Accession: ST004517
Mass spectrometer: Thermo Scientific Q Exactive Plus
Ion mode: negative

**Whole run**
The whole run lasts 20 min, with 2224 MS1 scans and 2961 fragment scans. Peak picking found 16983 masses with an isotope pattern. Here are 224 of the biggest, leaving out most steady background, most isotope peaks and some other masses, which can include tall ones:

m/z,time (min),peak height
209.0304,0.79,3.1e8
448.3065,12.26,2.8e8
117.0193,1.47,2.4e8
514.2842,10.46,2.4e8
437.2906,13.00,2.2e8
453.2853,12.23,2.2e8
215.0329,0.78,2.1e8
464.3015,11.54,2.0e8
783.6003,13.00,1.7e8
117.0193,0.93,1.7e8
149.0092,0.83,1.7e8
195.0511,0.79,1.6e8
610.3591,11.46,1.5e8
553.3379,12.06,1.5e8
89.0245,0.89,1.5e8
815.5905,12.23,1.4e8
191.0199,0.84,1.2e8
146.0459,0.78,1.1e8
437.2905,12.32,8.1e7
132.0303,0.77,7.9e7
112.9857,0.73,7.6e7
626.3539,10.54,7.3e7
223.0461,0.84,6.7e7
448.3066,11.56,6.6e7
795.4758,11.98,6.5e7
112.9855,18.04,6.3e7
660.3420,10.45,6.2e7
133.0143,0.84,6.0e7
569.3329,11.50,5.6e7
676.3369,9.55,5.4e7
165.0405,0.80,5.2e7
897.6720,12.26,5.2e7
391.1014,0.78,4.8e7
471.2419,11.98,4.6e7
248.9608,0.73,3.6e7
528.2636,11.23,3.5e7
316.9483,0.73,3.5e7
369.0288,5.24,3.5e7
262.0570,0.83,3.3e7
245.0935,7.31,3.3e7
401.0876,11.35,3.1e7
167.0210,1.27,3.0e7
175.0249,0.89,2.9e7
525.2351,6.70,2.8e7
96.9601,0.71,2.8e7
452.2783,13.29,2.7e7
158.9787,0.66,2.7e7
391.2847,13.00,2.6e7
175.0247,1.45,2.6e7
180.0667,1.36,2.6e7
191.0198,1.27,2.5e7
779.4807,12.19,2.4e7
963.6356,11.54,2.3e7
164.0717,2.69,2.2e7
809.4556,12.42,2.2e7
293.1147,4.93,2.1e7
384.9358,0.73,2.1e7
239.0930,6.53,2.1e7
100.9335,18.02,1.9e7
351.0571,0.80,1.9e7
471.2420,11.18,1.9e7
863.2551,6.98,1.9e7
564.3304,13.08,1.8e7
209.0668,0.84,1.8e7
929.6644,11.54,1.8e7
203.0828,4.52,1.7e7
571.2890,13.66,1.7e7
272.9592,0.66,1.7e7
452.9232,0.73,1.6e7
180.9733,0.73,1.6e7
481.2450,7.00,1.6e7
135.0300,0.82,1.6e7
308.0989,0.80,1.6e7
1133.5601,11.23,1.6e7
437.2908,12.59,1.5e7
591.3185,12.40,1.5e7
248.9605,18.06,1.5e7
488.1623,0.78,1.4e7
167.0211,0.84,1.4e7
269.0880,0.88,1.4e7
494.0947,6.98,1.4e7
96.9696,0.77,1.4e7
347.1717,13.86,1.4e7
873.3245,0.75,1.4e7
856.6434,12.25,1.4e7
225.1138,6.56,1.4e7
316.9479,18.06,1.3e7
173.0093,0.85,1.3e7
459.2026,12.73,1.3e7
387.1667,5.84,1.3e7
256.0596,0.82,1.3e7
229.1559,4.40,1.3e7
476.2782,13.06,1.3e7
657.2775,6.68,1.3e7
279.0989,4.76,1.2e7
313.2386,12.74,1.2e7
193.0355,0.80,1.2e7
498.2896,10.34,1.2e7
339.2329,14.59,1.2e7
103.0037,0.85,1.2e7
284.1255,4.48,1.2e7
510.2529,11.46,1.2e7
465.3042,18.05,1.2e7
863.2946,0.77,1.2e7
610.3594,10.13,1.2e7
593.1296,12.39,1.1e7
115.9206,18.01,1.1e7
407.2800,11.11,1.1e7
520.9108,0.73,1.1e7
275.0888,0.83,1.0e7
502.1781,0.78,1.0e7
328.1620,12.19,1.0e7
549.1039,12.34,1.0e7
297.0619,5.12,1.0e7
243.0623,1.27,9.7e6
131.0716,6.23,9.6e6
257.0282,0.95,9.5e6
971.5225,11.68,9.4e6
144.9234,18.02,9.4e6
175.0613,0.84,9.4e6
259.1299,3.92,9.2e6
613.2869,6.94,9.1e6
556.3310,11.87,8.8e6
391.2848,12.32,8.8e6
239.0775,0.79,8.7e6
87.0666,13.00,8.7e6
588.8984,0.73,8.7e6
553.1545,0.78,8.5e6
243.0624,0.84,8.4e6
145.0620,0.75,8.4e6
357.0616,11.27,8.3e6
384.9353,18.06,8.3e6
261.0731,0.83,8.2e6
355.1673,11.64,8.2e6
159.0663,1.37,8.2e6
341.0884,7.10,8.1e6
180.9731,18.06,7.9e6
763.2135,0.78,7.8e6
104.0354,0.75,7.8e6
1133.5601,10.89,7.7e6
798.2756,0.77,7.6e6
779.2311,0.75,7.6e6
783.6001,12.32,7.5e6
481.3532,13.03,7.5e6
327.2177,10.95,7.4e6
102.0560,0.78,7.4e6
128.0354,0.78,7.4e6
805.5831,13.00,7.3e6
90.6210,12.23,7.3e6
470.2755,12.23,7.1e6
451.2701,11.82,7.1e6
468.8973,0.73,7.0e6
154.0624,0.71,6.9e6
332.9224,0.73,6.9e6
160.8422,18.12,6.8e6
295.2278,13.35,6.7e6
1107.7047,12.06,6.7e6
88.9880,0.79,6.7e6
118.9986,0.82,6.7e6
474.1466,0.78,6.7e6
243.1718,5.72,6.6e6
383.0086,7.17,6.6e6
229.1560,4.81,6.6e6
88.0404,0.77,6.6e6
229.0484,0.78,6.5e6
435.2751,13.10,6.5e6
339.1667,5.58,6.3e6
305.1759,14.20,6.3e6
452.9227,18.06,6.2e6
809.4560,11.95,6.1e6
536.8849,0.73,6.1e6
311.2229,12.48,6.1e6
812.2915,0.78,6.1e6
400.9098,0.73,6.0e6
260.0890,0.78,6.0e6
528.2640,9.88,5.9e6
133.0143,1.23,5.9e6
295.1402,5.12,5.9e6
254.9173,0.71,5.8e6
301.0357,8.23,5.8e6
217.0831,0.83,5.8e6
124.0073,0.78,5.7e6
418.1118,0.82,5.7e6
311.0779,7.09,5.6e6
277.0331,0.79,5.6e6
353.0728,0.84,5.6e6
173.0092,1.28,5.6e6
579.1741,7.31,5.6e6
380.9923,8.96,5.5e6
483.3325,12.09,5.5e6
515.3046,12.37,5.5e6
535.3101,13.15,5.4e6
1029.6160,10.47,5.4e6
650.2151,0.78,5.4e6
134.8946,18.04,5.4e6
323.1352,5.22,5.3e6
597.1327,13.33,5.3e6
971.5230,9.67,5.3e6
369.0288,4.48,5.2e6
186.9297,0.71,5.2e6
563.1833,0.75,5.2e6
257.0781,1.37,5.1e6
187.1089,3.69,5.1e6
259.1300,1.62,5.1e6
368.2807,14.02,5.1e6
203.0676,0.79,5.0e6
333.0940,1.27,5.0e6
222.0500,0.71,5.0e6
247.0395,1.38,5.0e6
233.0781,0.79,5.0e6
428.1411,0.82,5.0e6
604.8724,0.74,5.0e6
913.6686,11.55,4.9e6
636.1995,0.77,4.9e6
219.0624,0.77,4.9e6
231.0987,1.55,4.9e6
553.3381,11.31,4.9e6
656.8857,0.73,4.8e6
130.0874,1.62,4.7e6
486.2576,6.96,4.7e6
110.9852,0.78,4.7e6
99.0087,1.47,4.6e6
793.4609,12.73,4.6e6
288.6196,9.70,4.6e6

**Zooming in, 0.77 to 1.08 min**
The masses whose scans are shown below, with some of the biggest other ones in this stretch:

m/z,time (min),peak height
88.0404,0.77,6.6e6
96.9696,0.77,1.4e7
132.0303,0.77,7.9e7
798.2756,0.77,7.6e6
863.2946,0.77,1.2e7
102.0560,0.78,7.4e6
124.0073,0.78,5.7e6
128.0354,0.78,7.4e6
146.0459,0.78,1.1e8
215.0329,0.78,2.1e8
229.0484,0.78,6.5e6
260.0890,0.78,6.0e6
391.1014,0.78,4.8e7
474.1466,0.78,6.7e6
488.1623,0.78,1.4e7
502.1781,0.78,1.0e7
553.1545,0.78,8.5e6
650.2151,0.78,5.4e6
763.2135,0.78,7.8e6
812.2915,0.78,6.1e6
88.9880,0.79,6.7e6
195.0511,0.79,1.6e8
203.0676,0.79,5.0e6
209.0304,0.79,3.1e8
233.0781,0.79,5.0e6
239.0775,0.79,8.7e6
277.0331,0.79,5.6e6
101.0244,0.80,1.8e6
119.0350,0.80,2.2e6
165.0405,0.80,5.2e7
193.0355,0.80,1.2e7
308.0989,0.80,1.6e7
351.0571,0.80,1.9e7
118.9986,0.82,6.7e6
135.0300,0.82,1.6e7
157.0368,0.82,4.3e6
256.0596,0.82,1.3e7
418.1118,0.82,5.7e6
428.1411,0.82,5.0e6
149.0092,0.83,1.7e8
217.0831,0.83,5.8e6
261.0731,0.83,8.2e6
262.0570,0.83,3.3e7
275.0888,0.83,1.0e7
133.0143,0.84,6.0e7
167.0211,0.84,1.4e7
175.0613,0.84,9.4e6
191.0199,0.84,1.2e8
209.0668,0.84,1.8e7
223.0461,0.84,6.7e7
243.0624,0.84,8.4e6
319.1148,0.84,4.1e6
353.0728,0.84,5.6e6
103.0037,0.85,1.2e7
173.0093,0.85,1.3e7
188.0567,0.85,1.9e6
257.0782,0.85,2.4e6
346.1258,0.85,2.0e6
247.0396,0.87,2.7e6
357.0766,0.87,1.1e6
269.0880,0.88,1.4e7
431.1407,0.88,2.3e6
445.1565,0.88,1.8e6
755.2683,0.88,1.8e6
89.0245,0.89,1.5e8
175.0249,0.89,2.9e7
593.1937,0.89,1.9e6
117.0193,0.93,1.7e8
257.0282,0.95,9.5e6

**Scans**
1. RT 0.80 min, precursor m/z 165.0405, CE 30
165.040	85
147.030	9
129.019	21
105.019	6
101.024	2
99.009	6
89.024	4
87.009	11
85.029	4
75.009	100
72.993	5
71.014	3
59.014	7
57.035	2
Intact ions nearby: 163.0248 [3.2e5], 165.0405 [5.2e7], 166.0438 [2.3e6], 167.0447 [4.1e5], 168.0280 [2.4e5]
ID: [M-H]- of C5H10O6, probably Xylonic acid, O=C(O)C(O)C(O)C(O)CO. Confidence 0.79. Likely class: Organooxygen compounds.
Ranked candidates for C5H10O6 [M-H]-:
  Xylonic acid, O=C(O)C(O)C(O)C(O)CO: 79%
  none of these: 21%
Peaks:
  165.040 C5H9O6- precursor
  147.030 C5H7O5- (H2O lost)
  129.019 C5H5O4- (2 H2O lost)
  105.019 C3H5O4- (C2H4O2 lost)
  99.009 C4H3O3-
  87.009 C3H3O3- (C2H6O3 lost)
  75.009 C2H3O3- (C3H6O3 lost)
  72.993 C2HO3- (C3H8O3 lost)
  59.014 C2H3O2- acetate or sugar cross-ring ion

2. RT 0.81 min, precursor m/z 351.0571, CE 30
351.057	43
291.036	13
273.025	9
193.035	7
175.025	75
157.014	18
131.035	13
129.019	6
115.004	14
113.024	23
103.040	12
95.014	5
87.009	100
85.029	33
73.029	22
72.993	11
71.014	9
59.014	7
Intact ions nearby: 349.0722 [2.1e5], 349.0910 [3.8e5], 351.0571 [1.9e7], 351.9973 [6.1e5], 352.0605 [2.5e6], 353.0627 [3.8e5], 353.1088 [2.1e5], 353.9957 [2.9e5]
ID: Ion formula C12H15O12-; adduct and structure open. Confidence 1.00.
Peaks:
  351.057 C12H15O12- precursor
  291.036 C10H11O10- (C2H4O2 lost)
  273.025 C10H9O9- (C2H6O3 lost)
  193.035 C6H9O7-
  175.025 C6H7O6-
  157.014 C6H5O5-
  131.035 C5H7O4-
  129.019 C5H5O4-
  115.004 C4H3O4-
  113.024 C5H5O3-
  103.040 C4H7O3-
  95.014 C5H3O2-
  87.009 C3H3O3-
  85.029 C4H5O2-
  73.029 C3H5O2-
  72.993 C2HO3-
  71.014 C3H3O2-
  59.014 C2H3O2-

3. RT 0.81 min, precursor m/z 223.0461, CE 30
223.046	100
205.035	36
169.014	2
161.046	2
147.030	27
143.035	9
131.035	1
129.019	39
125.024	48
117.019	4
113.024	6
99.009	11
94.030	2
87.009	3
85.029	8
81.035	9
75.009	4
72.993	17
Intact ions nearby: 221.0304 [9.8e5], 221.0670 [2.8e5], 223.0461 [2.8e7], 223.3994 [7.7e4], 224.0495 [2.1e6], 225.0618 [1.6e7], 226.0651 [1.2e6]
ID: C7H11O8-; most likely C7H12O8 as [M-H]-. No structure assigned. Confidence 1.00.
Ranked candidates for C7H12O8 [M-H]-:
  2,3,4,5-tetrahydroxyheptanedioic acid, O=C(O)CC(O)C(O)C(O)C(O)C(=O)O: 13%
  2,3,4,6-tetrahydroxyheptanedioic acid, O=C(O)C(O)CC(O)C(O)C(O)C(=O)O (in silico): 12%
  3-(1,2-dihydroxyethyl)-2,4-dihydroxypentanedioic acid, O=C(O)C(O)C(C(O)CO)C(O)C(=O)O: 5%
  2,3,4,5-tetrahydroxy-5-(3-hydroxyoxiran-2-yl)pentanoic acid, O=C(O)C(O)C(O)C(O)C(O)C1OC1O: 4%
  none of these: 66%
Peaks:
  223.046 C7H11O8- precursor
  205.035 C7H9O7- (H2O lost)
  169.014 C7H5O5- (3 H2O lost)
  161.046 C6H9O5- (CH2O3 lost)
  147.030 C5H7O5- (C2H4O3 lost)
  143.035 C6H7O4- (CH4O4 lost)
  129.019 C5H5O4- (C2H6O4 lost)
  125.024 C6H5O3-
  117.019 C4H5O4-
  113.024 C5H5O3-
  99.009 C4H3O3-
  87.009 C3H3O3-
  85.029 C4H5O2-
  81.035 C5H5O-
  75.009 C2H3O3-
  72.993 C2HO3-

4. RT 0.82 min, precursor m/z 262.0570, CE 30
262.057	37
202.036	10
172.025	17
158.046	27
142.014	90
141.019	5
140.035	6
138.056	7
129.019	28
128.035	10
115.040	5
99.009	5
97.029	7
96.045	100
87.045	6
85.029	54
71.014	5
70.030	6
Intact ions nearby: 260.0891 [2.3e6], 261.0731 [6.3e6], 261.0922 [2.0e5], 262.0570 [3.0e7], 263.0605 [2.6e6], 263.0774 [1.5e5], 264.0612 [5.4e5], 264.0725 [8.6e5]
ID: Ion formula C9H12NO8-; adduct and structure open. Confidence 0.99.
Peaks:
  262.057 C9H12NO8- precursor
  202.036 C7H8NO6- (C2H4O2 lost)
  172.025 C6H6NO5- (C3H6O3 lost)
  158.046 C6H8NO4-
  142.014 C5H4NO4-
  141.019 C6H5O4-
  140.035 C6H6NO3-
  138.056 C7H8NO2-
  129.019 C5H5O4-
  128.035 C5H6NO3-
  115.040 C5H7O3-
  99.009 C4H3O3-
  97.029 C5H5O2-
  96.045 C5H6NO-
  87.045 C4H7O2-
  85.029 C4H5O2-
  71.014 C3H3O2-
  70.030 C3H4NO-

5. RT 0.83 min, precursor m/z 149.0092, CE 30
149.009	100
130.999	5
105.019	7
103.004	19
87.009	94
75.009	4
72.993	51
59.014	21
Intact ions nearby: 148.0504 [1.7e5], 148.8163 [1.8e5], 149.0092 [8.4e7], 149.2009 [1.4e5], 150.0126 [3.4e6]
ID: Putatively Tartaric acid (C4H6O6, [M-H]-): OC(=O)C(O)C(O)C(=O)O.
Peaks:
  149.009 C4H5O6- precursor
  130.999 C4H3O5- (H2O lost)
  105.019 C3H5O4- (CO2 lost)
  103.004 C3H3O4- (CH2O2 lost)
  87.009 C3H3O3- (CH2O3 lost)
  75.009 C2H3O3- (C2H2O3 lost)
  72.993 C2HO3- (C2H4O3 lost)
  59.014 C2H3O2- acetate or sugar cross-ring ion

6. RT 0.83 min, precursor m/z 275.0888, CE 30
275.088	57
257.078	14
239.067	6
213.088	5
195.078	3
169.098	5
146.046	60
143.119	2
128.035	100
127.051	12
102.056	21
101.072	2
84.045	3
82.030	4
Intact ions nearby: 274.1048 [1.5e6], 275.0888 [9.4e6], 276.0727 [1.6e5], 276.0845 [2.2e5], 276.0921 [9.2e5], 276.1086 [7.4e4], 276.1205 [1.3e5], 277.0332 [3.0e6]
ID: Ion formula C10H15N2O7-; adduct and structure open. Confidence 1.00. Likely class: Carboxylic acids and derivatives.
Peaks:
  275.088 C10H15N2O7- precursor
  257.078 C10H13N2O6- (H2O lost)
  239.067 C10H11N2O5- (2 H2O lost)
  213.088 C9H13N2O4- (CH2O3 lost)
  169.098 C8H13N2O2-
  146.046 C5H8NO4-
  128.035 C5H6NO3-
  127.051 C5H7N2O2-
  102.056 C4H8NO2-

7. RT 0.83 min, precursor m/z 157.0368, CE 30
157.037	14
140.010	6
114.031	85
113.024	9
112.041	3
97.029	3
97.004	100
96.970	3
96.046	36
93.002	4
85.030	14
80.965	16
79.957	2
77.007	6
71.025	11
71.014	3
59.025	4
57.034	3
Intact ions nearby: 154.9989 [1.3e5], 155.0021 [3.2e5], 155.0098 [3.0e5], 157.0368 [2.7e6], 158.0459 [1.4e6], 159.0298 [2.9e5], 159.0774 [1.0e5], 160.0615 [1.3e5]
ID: [M-H]- of C4H6N4O3: Allantoin, NC(=O)NC1N=C(O)N=C1O. Confidence 0.91. Likely class: Azoles.
Ranked candidates for C4H6N4O3 [M-H]-:
  Allantoin, NC(=O)NC1N=C(O)N=C1O: 91%
  none of these: 9%
Peaks:
  157.037 C4H5N4O3- precursor
  140.010 C4H2N3O3- (NH3 lost)
  114.031 C3H4N3O2- (HNCO lost)
  97.004 C3HN2O2- (CH4N2O lost)
  71.025 C2H3N2O- (C2H2N2O2 lost)

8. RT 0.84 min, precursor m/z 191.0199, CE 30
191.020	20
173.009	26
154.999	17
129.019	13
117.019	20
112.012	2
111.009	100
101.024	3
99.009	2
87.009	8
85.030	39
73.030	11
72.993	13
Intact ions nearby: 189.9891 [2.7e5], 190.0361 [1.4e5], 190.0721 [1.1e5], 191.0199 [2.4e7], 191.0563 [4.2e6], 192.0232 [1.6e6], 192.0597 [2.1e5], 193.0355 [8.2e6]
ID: Ion formula C6H7O7-; adduct and structure open. Confidence 1.00. Likely class: Carboxylic acids and derivatives.
Peaks:
  191.020 C6H7O7- precursor
  173.009 C6H5O6- (H2O lost)
  129.019 C5H5O4- (CH2O3 lost)
  117.019 C4H5O4- (C2H2O3 lost)
  111.009 C5H3O3- (CH4O4 lost)
  87.009 C3H3O3-
  85.030 C4H5O2-
  73.030 C3H5O2-
  72.993 C2HO3-

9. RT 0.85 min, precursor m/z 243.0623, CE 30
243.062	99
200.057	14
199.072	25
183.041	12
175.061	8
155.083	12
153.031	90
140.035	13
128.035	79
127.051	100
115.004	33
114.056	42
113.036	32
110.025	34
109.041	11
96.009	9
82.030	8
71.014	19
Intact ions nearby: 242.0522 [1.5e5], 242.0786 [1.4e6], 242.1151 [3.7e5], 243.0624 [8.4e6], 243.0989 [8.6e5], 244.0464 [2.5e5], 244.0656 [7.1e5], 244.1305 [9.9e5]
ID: Ion formula C9H11N2O6-; adduct and structure open. Confidence 1.00.
Peaks:
  243.062 C9H11N2O6- precursor
  200.057 C8H10NO5- (HNCO lost)
  199.072 C8H11N2O4- (CO2 lost)
  183.041 C7H7N2O4- (C2H4O2 lost)
  175.061 C7H11O5- (C2N2O lost)
  155.083 C7H11N2O2- (C2O4 lost)
  153.031 C6H5N2O3- (C3H6O3 lost)
  140.035 C6H6NO3-
  128.035 C5H6NO3-
  127.051 C5H7N2O2-
  115.004 C4H3O4-
  114.056 C5H8NO2-
  113.036 C4H5N2O2-
  110.025 C5H4NO2-
  109.041 C5H5N2O-
  96.009 C4H2NO2-
  82.030 C4H4NO-
  71.014 C3H3O2-

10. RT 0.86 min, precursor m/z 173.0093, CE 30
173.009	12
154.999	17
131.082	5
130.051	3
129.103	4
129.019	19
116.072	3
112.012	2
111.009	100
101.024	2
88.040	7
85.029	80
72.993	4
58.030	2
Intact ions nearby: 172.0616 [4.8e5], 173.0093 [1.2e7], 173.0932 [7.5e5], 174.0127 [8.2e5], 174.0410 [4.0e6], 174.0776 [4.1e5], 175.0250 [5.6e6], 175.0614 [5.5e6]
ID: Elutes with scan 8, whose fragments include this mass, so it may be a piece broken off in the ion source. Without that clue: Ion formula C6H5O6-; adduct and structure open. Confidence 1.00.
Peaks:
  173.009 C6H5O6- precursor
  129.019 C5H5O4- (CO2 lost)
  111.009 C5H3O3- (CH2O3 lost)
  85.029 C4H5O2- (C2O4 lost)

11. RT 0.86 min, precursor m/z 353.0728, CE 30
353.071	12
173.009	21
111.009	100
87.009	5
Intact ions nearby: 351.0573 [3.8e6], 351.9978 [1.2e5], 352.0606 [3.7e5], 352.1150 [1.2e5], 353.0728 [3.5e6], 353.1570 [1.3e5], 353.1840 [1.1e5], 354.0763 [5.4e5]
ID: C12H17O12-; most likely C12H18O12 as [M-H]-. No structure assigned. Confidence 1.00.
Peaks:
  353.071 C12H17O12- precursor
  173.009 C6H5O6-
  111.009 C5H3O3-
  87.009 C3H3O3-

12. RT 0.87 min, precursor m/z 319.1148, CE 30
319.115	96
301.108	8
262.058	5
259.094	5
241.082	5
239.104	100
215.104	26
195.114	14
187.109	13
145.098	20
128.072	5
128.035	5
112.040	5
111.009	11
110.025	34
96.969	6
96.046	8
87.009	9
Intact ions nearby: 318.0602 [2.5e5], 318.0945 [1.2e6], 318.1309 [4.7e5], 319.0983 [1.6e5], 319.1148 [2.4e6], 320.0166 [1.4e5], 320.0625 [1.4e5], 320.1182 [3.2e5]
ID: C12H19N2O8-; most likely C12H20N2O8 as [M-H]-. No structure assigned. Confidence 0.99.
Ranked candidates for C12H20N2O8 [M-H]-:
  NC(CCCCNC(=O)CC(O)(CC(=O)O)C(=O)O)C(=O)O (in silico): 15%
  NC(CCCCNC(=O)C(O)(CC(=O)O)CC(=O)O)C(=O)O: 5%
  NCCCCC(N)C(=O)OC(=O)CC(O)(CC(=O)O)C(=O)O: 4%
  none of these: 76%
Peaks:
  319.115 C12H19N2O8- precursor
  262.058 C9H12NO8- (C3H7N lost)
  259.094 C10H15N2O6- (C2H4O2 lost)
  241.082 C10H13N2O5- (C2H6O3 lost)
  239.104 C11H15N2O4- (CH4O4 lost)
  215.104 C9H15N2O4-
  195.114 C10H15N2O2-
  187.109 C8H15N2O3-
  145.098 C6H13N2O2-
  128.072 C6H10NO2-
  128.035 C5H6NO3-
  112.040 C5H6NO2-
  111.009 C5H3O3-
  110.025 C5H4NO2-
  96.046 C5H6NO-
  87.009 C3H3O3-

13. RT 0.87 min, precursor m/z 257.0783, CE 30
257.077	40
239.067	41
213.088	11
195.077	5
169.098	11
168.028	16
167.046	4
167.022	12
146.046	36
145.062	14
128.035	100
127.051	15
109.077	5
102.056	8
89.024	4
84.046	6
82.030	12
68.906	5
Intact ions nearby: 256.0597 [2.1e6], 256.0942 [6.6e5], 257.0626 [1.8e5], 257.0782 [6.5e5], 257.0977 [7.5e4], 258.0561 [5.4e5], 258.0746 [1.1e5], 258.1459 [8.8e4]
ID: Ion formula C10H13N2O6-; adduct and structure open. Confidence 1.00. Likely class: Carboxylic acids and derivatives.
Peaks:
  257.077 C10H13N2O6- precursor
  239.067 C10H11N2O5- (H2O lost)
  213.088 C9H13N2O4- (CO2 lost)
  195.077 C9H11N2O3- (CH2O3 lost)
  169.098 C8H13N2O2- (C2O4 lost)
  167.046 C7H7N2O3- (C3H6O3 lost)
  167.022 C7H5NO4-•
  146.046 C5H8NO4-
  145.062 C5H9N2O3-
  128.035 C5H6NO3-
  127.051 C5H7N2O2-
  109.077 C6H9N2-
  102.056 C4H8NO2-
  89.024 C3H5O3-
  84.046 C4H6NO-
  82.030 C4H4NO-

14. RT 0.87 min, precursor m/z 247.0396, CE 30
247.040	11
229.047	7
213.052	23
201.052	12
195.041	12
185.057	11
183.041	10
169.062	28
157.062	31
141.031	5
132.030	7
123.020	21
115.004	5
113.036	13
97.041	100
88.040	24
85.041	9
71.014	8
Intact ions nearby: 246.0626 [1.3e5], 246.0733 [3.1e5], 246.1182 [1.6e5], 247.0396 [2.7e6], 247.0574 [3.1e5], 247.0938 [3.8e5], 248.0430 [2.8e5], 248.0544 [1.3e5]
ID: C8H11N2O5S-; most likely C8H12N2O5S as [M-H]-. No structure assigned. Confidence 0.97.
Ranked candidates for C8H12N2O5S [M-H]-:
  2-(1,3-thiazolidine-4-carbonylamino)butanedioic acid, O=C(O)CC(NC(=O)C1CSCN1)C(=O)O: 40%
  O=C(O)CCNC(=O)C1CSC(C(=O)O)N1 (in silico): 7%
  none of these: 53%
Peaks:
  247.040 C8H11N2O5S- precursor
  213.052 C8H9N2O5- (H2S lost)
  201.052 C7H9N2O5- (CH2S lost)
  195.041 C8H7N2O4-
  185.057 C7H9N2O4- (CH2OS lost)
  183.041 C7H7N2O4- (CH4OS lost)
  169.062 C7H9N2O3- (CH2O2S lost)
  157.062 C6H9N2O3- (C2H2O2S lost)
  141.031 C5H5N2O3-
  132.030 C4H6NO4-
  123.020 C5H3N2O2-
  115.004 C4H3O4-
  113.036 C4H5N2O2-
  97.041 C4H5N2O-
  88.040 C3H6NO2-
  85.041 C3H5N2O-
  71.014 C3H3O2-

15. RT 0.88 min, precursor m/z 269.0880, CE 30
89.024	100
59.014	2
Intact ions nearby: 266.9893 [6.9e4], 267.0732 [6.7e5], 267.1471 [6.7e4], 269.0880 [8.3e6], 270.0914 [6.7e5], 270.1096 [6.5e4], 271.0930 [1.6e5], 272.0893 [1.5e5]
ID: Ion formula C9H17O9-; adduct and structure open. Confidence 0.99.
Peaks:
  89.024 C3H5O3-

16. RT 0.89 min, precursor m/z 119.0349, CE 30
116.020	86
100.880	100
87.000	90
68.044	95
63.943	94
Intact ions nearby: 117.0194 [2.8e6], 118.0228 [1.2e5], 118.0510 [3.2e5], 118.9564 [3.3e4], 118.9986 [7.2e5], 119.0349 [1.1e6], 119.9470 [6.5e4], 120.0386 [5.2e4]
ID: Best ion formula, uncertain: C4H7O4-. Some main peaks are unassigned, so the spectrum may be mixed.

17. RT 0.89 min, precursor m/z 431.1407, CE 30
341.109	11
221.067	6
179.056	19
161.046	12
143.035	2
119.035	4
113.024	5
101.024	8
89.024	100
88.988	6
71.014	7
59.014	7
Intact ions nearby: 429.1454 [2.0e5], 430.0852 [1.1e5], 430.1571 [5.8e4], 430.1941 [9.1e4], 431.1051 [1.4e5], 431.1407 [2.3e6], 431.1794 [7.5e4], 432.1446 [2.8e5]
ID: Best ion formula, uncertain: C15H27O14-. Confidence 0.64.
Peaks:
  341.109 C12H21O11- (C3H6O3 lost)
  221.067 C8H13O7-
  179.056 C6H11O6-
  161.046 C6H9O5-
  119.035 C4H7O4-
  113.024 C5H5O3-
  101.024 C4H5O3-
  89.024 C3H5O3-
  88.988 C2HO4-
  71.014 C3H3O2-
  59.014 C2H3O2-

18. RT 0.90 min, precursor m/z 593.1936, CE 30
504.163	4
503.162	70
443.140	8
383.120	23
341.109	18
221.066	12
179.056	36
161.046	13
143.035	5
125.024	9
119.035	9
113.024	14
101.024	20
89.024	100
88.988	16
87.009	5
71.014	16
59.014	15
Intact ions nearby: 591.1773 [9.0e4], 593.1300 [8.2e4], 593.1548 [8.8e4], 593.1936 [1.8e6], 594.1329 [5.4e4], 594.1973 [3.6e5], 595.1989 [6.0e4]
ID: Ion formula C21H37O19-; adduct and structure open. Confidence 0.99.
Peaks:
  503.162 C18H31O16- (C3H6O3 lost)
  443.140 C16H27O14-
  383.120 C14H23O12-
  341.109 C12H21O11-
  221.066 C8H13O7-
  179.056 C6H11O6-
  161.046 C6H9O5-
  143.035 C6H7O4-
  125.024 C6H5O3-
  119.035 C4H7O4-
  113.024 C5H5O3-
  101.024 C4H5O3-
  89.024 C3H5O3-
  88.988 C2HO4-
  87.009 C3H3O3-
  71.014 C3H3O2-
  59.014 C2H3O2-

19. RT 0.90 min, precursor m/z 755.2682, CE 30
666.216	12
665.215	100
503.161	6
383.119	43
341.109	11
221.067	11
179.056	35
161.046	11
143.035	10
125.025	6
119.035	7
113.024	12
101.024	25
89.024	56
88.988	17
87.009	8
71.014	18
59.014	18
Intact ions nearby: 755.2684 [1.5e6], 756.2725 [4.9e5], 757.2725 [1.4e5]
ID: Ranked ion formulas (unconfirmed): C35H48O16P-, score 0.78; C37H43N2O15-, score 0.18. The first would be C35H49O16P as [M-H]-. Assuming C35H48O16P-: fragments: 665.215 C35H38O11P-, 221.067 C8H13O7-, 179.056 C6H11O6-, 161.046 C6H9O5-, 143.035 C6H7O4-, 125.025 C6H5O3-, 119.035 C4H7O4-, 113.024 C5H5O3-, 101.024 C4H5O3-, 89.024 C3H5O3-, 88.988 C2HO4-, 87.009 C3H3O3-, 71.014 C3H3O2-, 59.014 C2H3O2-.

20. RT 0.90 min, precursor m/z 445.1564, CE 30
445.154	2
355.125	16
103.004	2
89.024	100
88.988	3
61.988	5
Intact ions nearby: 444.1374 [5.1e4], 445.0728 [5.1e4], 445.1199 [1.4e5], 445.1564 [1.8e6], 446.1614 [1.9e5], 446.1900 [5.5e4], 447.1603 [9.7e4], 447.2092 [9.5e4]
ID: Best ion formula, uncertain: C16H29O14-. Confidence 0.53.
Peaks:
  445.154 C16H29O14- precursor
  355.125 C13H23O11- (C3H6O3 lost)
  89.024 C3H5O3-

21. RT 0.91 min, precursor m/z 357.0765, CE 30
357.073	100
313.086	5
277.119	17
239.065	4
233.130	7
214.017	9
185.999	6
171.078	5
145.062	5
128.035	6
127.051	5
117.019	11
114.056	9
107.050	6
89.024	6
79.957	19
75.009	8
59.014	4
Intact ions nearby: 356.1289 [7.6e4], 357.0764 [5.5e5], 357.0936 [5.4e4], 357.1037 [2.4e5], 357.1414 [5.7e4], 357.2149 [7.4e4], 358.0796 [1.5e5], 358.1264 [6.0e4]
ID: Neutral losses: CO2 to 313.086, SO3 to 277.119. Ranked ion formulas (unconfirmed): C14H17N2O7S-, score 0.71. The first would be C14H18N2O7S as [M-H]-. Assuming C14H17N2O7S-: assigned product ions: 313.086 C13H17N2O5S-, 277.119 C14H17N2O4-, 233.130 C13H17N2O2-, 214.017 C8H8NO4S-, 171.078 C7H11N2O3-, 145.062 C5H9N2O3-, 128.035 C5H6NO3-, 127.051 C5H7N2O2-, 117.019 C4H5O4-, 114.056 C5H8NO2-, 107.050 C7H7O-, 89.024 C3H5O3-, 75.009 C2H3O3-, 59.014 C2H3O2-.

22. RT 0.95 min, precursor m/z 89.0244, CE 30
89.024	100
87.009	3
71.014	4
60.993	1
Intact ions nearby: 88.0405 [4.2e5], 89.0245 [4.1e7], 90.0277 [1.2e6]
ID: Tentatively Lactic acid, CC(O)C(=O)O or a related isomer (C3H6O3, [M-H]-). Confidence 0.53.
Ranked candidates for C3H6O3 [M-H]-:
  Lactic acid, CC(O)C(=O)O: 43%
  Dihydroxyacetone, O=C(CO)CO: 6%
  none of these: 51%
Peaks:
  89.024 C3H5O3- precursor
  71.014 C3H3O2- (H2O lost)
  60.993 CHO3- (C2H4 lost)

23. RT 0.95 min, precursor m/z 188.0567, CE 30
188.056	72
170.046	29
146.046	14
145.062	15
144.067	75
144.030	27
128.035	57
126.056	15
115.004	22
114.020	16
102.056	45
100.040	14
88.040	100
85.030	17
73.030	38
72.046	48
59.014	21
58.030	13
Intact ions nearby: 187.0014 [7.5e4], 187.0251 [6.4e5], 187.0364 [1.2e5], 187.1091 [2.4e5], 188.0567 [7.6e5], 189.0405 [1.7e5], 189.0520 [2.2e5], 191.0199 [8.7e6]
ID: Ion formula C7H10NO5-; adduct and structure open. Confidence 1.00. Likely class: Carboxylic acids and derivatives.
Peaks:
  188.056 C7H10NO5- precursor
  170.046 C7H8NO4- (H2O lost)
  146.046 C5H8NO4- (C2H2O lost)
  144.067 C6H10NO3- (CO2 lost)
  144.030 C5H6NO4- (C2H4O lost)
  128.035 C5H6NO3- (C2H4O2 lost)
  126.056 C6H8NO2- (CH2O3 lost)
  115.004 C4H3O4- (C3H7NO lost)
  114.020 C4H4NO3- (C3H6O2 lost)
  102.056 C4H8NO2- (C3H2O3 lost)
  100.040 C4H6NO2- (C3H4O3 lost)
  88.040 C3H6NO2-
  85.030 C4H5O2-
  73.030 C3H5O2-
  72.046 C3H6NO-
  59.014 C2H3O2-
  58.030 C2H4NO-

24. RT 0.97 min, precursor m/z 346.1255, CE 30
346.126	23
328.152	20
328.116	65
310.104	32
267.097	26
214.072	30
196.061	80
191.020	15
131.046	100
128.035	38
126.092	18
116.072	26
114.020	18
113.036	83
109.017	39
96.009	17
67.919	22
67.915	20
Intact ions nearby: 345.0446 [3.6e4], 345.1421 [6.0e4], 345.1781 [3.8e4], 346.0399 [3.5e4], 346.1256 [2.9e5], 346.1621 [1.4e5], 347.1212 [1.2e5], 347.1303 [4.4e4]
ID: Tentatively Asp-Asp-Val, CC(C)C(NC(=O)C(CC(=O)O)NC(=O)C(N)CC(=O)O)C(=O)O or a related isomer (C13H21N3O8, [M-H]-). Confidence 0.52.
Ranked candidates for C13H21N3O8 [M-H]-:
  Asp-Asp-Val, CC(C)C(NC(=O)C(CC(=O)O)NC(=O)C(N)CC(=O)O)C(=O)O: 35%
  none of these: 65%
Peaks:
  346.126 C13H20N3O8- precursor
  328.116 C13H18N3O7- (H2O lost)
  310.104 C13H16N3O6- (2 H2O lost)
  214.072 C9H12NO5-
  196.061 C9H10NO4-
  191.020 C6H7O7-
  131.046 C4H7N2O3-
  128.035 C5H6NO3-
  126.092 C7H12NO-
  116.072 C5H10NO2-
  114.020 C4H4NO3-
  113.036 C4H5N2O2-
  109.017 C5H3NO2-•
  96.009 C4H2NO2-

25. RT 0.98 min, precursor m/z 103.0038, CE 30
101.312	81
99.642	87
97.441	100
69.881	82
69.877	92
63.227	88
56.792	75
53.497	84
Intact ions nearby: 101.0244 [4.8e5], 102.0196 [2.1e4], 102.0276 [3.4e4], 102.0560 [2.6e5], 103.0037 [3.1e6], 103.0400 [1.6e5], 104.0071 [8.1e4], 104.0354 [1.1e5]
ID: Best ion formula, uncertain: C3H3O4-. May be an in-source fragment. Some main peaks are unassigned, so the spectrum may be mixed.

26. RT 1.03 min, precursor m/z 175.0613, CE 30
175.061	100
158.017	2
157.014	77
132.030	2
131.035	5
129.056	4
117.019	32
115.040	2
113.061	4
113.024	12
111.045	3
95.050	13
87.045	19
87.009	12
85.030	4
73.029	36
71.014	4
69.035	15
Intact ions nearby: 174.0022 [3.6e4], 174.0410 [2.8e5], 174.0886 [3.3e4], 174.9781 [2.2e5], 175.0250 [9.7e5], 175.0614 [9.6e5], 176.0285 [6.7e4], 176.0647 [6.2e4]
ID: C7H11O5-; most likely C7H12O5 as [M-H]-. No structure assigned. Confidence 0.98. The spectrum may be mixed.
Ranked candidates for C7H12O5 [M-H]-:
  1,3,4-trihydroxycyclohexane-1-carboxylic acid, O=C(O)C1(O)CCC(O)C(O)C1 (in silico): 6%
  4,5-dihydroxy-6-methyloxane-2-carboxylic acid, CC1OC(C(=O)O)CC(O)C1O: 4%
  1,3,5-trihydroxycyclohexane-1-carboxylic acid, O=C(O)C1(O)CC(O)CC(O)C1 (in silico): 3%
  none of these: 87%
Peaks:
  175.061 C7H11O5- precursor
  131.035 C5H7O4- (C2H4O lost)
  129.056 C6H9O3- (CH2O2 lost)
  117.019 C4H5O4- (C3H6O lost)
  113.061 C6H9O2- (CH2O3 lost)
  113.024 C5H5O3- (C2H6O2 lost)
  111.045 C6H7O2- (CH2O2 + H2O lost)
  95.050 C6H7O- (CH4O4 lost)
  87.045 C4H7O2- (C3H4O3 lost)
  87.009 C3H3O3- (C4H8O2 lost)
  85.030 C4H5O2- (C3H6O3 lost)
  73.029 C3H5O2-
  71.014 C3H3O2-
  69.035 C4H5O-

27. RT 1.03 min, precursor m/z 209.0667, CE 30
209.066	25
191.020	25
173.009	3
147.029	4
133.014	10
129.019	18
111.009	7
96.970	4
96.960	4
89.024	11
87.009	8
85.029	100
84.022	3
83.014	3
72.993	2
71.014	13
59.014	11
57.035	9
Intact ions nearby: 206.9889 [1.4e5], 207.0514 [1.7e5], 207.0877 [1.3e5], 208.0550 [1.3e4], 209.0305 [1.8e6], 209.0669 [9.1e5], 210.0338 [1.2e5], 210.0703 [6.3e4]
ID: Ion formula C7H13O7-; adduct and structure open. Confidence 1.00.
Peaks:
  209.066 C7H13O7- precursor
  147.029 C5H7O5- (C2H6O2 lost)
  133.014 C4H5O5- (C3H8O2 lost)
  129.019 C5H5O4-
  111.009 C5H3O3-
  89.024 C3H5O3-
  87.009 C3H3O3-
  85.029 C4H5O2-
  71.014 C3H3O2-
  59.014 C2H3O2-
  57.035 C3H5O-

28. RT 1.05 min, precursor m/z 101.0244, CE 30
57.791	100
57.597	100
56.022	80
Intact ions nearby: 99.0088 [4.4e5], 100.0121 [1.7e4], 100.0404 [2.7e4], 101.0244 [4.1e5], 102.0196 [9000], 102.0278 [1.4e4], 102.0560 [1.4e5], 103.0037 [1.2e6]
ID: Ion formula C4H5O3-; adduct and structure open. A better scan would help confirm this. Some main peaks are unassigned, so the spectrum may be mixed.

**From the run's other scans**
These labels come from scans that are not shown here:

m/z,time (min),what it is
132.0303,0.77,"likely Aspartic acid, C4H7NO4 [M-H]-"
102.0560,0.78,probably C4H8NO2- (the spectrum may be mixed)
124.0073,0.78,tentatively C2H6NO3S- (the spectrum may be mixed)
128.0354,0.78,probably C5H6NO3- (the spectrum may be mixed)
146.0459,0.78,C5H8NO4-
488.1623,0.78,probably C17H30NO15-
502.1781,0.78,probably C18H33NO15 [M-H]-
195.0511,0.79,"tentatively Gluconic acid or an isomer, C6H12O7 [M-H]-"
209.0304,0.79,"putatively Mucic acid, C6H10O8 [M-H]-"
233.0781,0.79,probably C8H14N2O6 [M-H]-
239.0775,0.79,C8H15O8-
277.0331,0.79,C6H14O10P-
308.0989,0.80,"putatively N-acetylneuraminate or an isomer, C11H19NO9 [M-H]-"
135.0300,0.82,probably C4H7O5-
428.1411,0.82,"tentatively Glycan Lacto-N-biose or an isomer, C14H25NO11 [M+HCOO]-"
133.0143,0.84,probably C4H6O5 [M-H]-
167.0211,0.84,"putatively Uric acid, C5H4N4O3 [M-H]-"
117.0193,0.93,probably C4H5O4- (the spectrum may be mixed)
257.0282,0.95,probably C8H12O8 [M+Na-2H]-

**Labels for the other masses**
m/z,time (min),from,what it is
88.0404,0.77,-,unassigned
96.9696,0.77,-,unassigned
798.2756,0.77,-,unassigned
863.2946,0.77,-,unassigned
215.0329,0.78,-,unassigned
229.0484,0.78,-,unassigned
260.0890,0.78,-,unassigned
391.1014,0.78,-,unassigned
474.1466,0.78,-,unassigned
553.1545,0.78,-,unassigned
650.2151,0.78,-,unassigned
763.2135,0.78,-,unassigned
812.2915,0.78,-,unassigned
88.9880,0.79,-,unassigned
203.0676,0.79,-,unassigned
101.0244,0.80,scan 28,probably C4H5O3- (the spectrum may be mixed)
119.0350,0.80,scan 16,tentatively C4H7O4- (the spectrum may be mixed)
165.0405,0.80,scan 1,"likely Xylonic acid, C5H10O6 [M-H]-"
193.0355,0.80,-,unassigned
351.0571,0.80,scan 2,C12H15O12-
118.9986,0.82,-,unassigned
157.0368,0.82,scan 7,"Allantoin, C4H6N4O3 [M-H]-"
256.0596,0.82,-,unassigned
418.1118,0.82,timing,probably [M+Cl]- of the molecule that gives 428.1411 (tentatively Glycan Lacto-N-biose or an isomer)
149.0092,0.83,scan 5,"putatively Tartaric acid, C4H6O6 [M-H]-"
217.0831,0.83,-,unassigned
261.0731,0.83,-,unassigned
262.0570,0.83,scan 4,C9H12NO8-
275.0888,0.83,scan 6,C10H15N2O7-
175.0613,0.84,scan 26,probably C7H12O5 [M-H]- (the spectrum may be mixed)
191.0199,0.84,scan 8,C6H7O7-
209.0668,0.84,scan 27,C7H13O7-
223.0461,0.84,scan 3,probably C7H12O8 [M-H]-
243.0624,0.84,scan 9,C9H11N2O6-
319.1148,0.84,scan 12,probably C12H20N2O8 [M-H]-
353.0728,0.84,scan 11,probably C12H18O12 [M-H]-
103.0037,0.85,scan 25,tentatively C3H3O4- (the spectrum may be mixed)
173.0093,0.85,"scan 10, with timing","C6H5O6-, probably an in-source fragment of the molecule that gives 191.0199 (C6H7O7-)"
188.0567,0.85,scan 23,C7H10NO5-
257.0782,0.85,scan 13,C10H13N2O6-
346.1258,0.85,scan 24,"tentatively Asp-Asp-Val or an isomer, C13H21N3O8 [M-H]-"
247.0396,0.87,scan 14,probably C8H12N2O5S [M-H]-
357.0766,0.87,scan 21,unassigned
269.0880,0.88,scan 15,C9H17O9-
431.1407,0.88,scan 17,tentatively C15H27O14-
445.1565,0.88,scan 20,tentatively C16H29O14-
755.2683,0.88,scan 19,unassigned
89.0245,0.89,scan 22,"tentatively Lactic acid or an isomer, C3H6O3 [M-H]-"
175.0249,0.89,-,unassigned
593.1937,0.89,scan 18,C21H37O19-

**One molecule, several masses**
- At 0.82 min, 2 masses probably come from one molecule, tentatively Glycan Lacto-N-biose or an isomer (C14H25NO11): 428.1411 [M+HCOO]- and 418.1118 [M+Cl]-.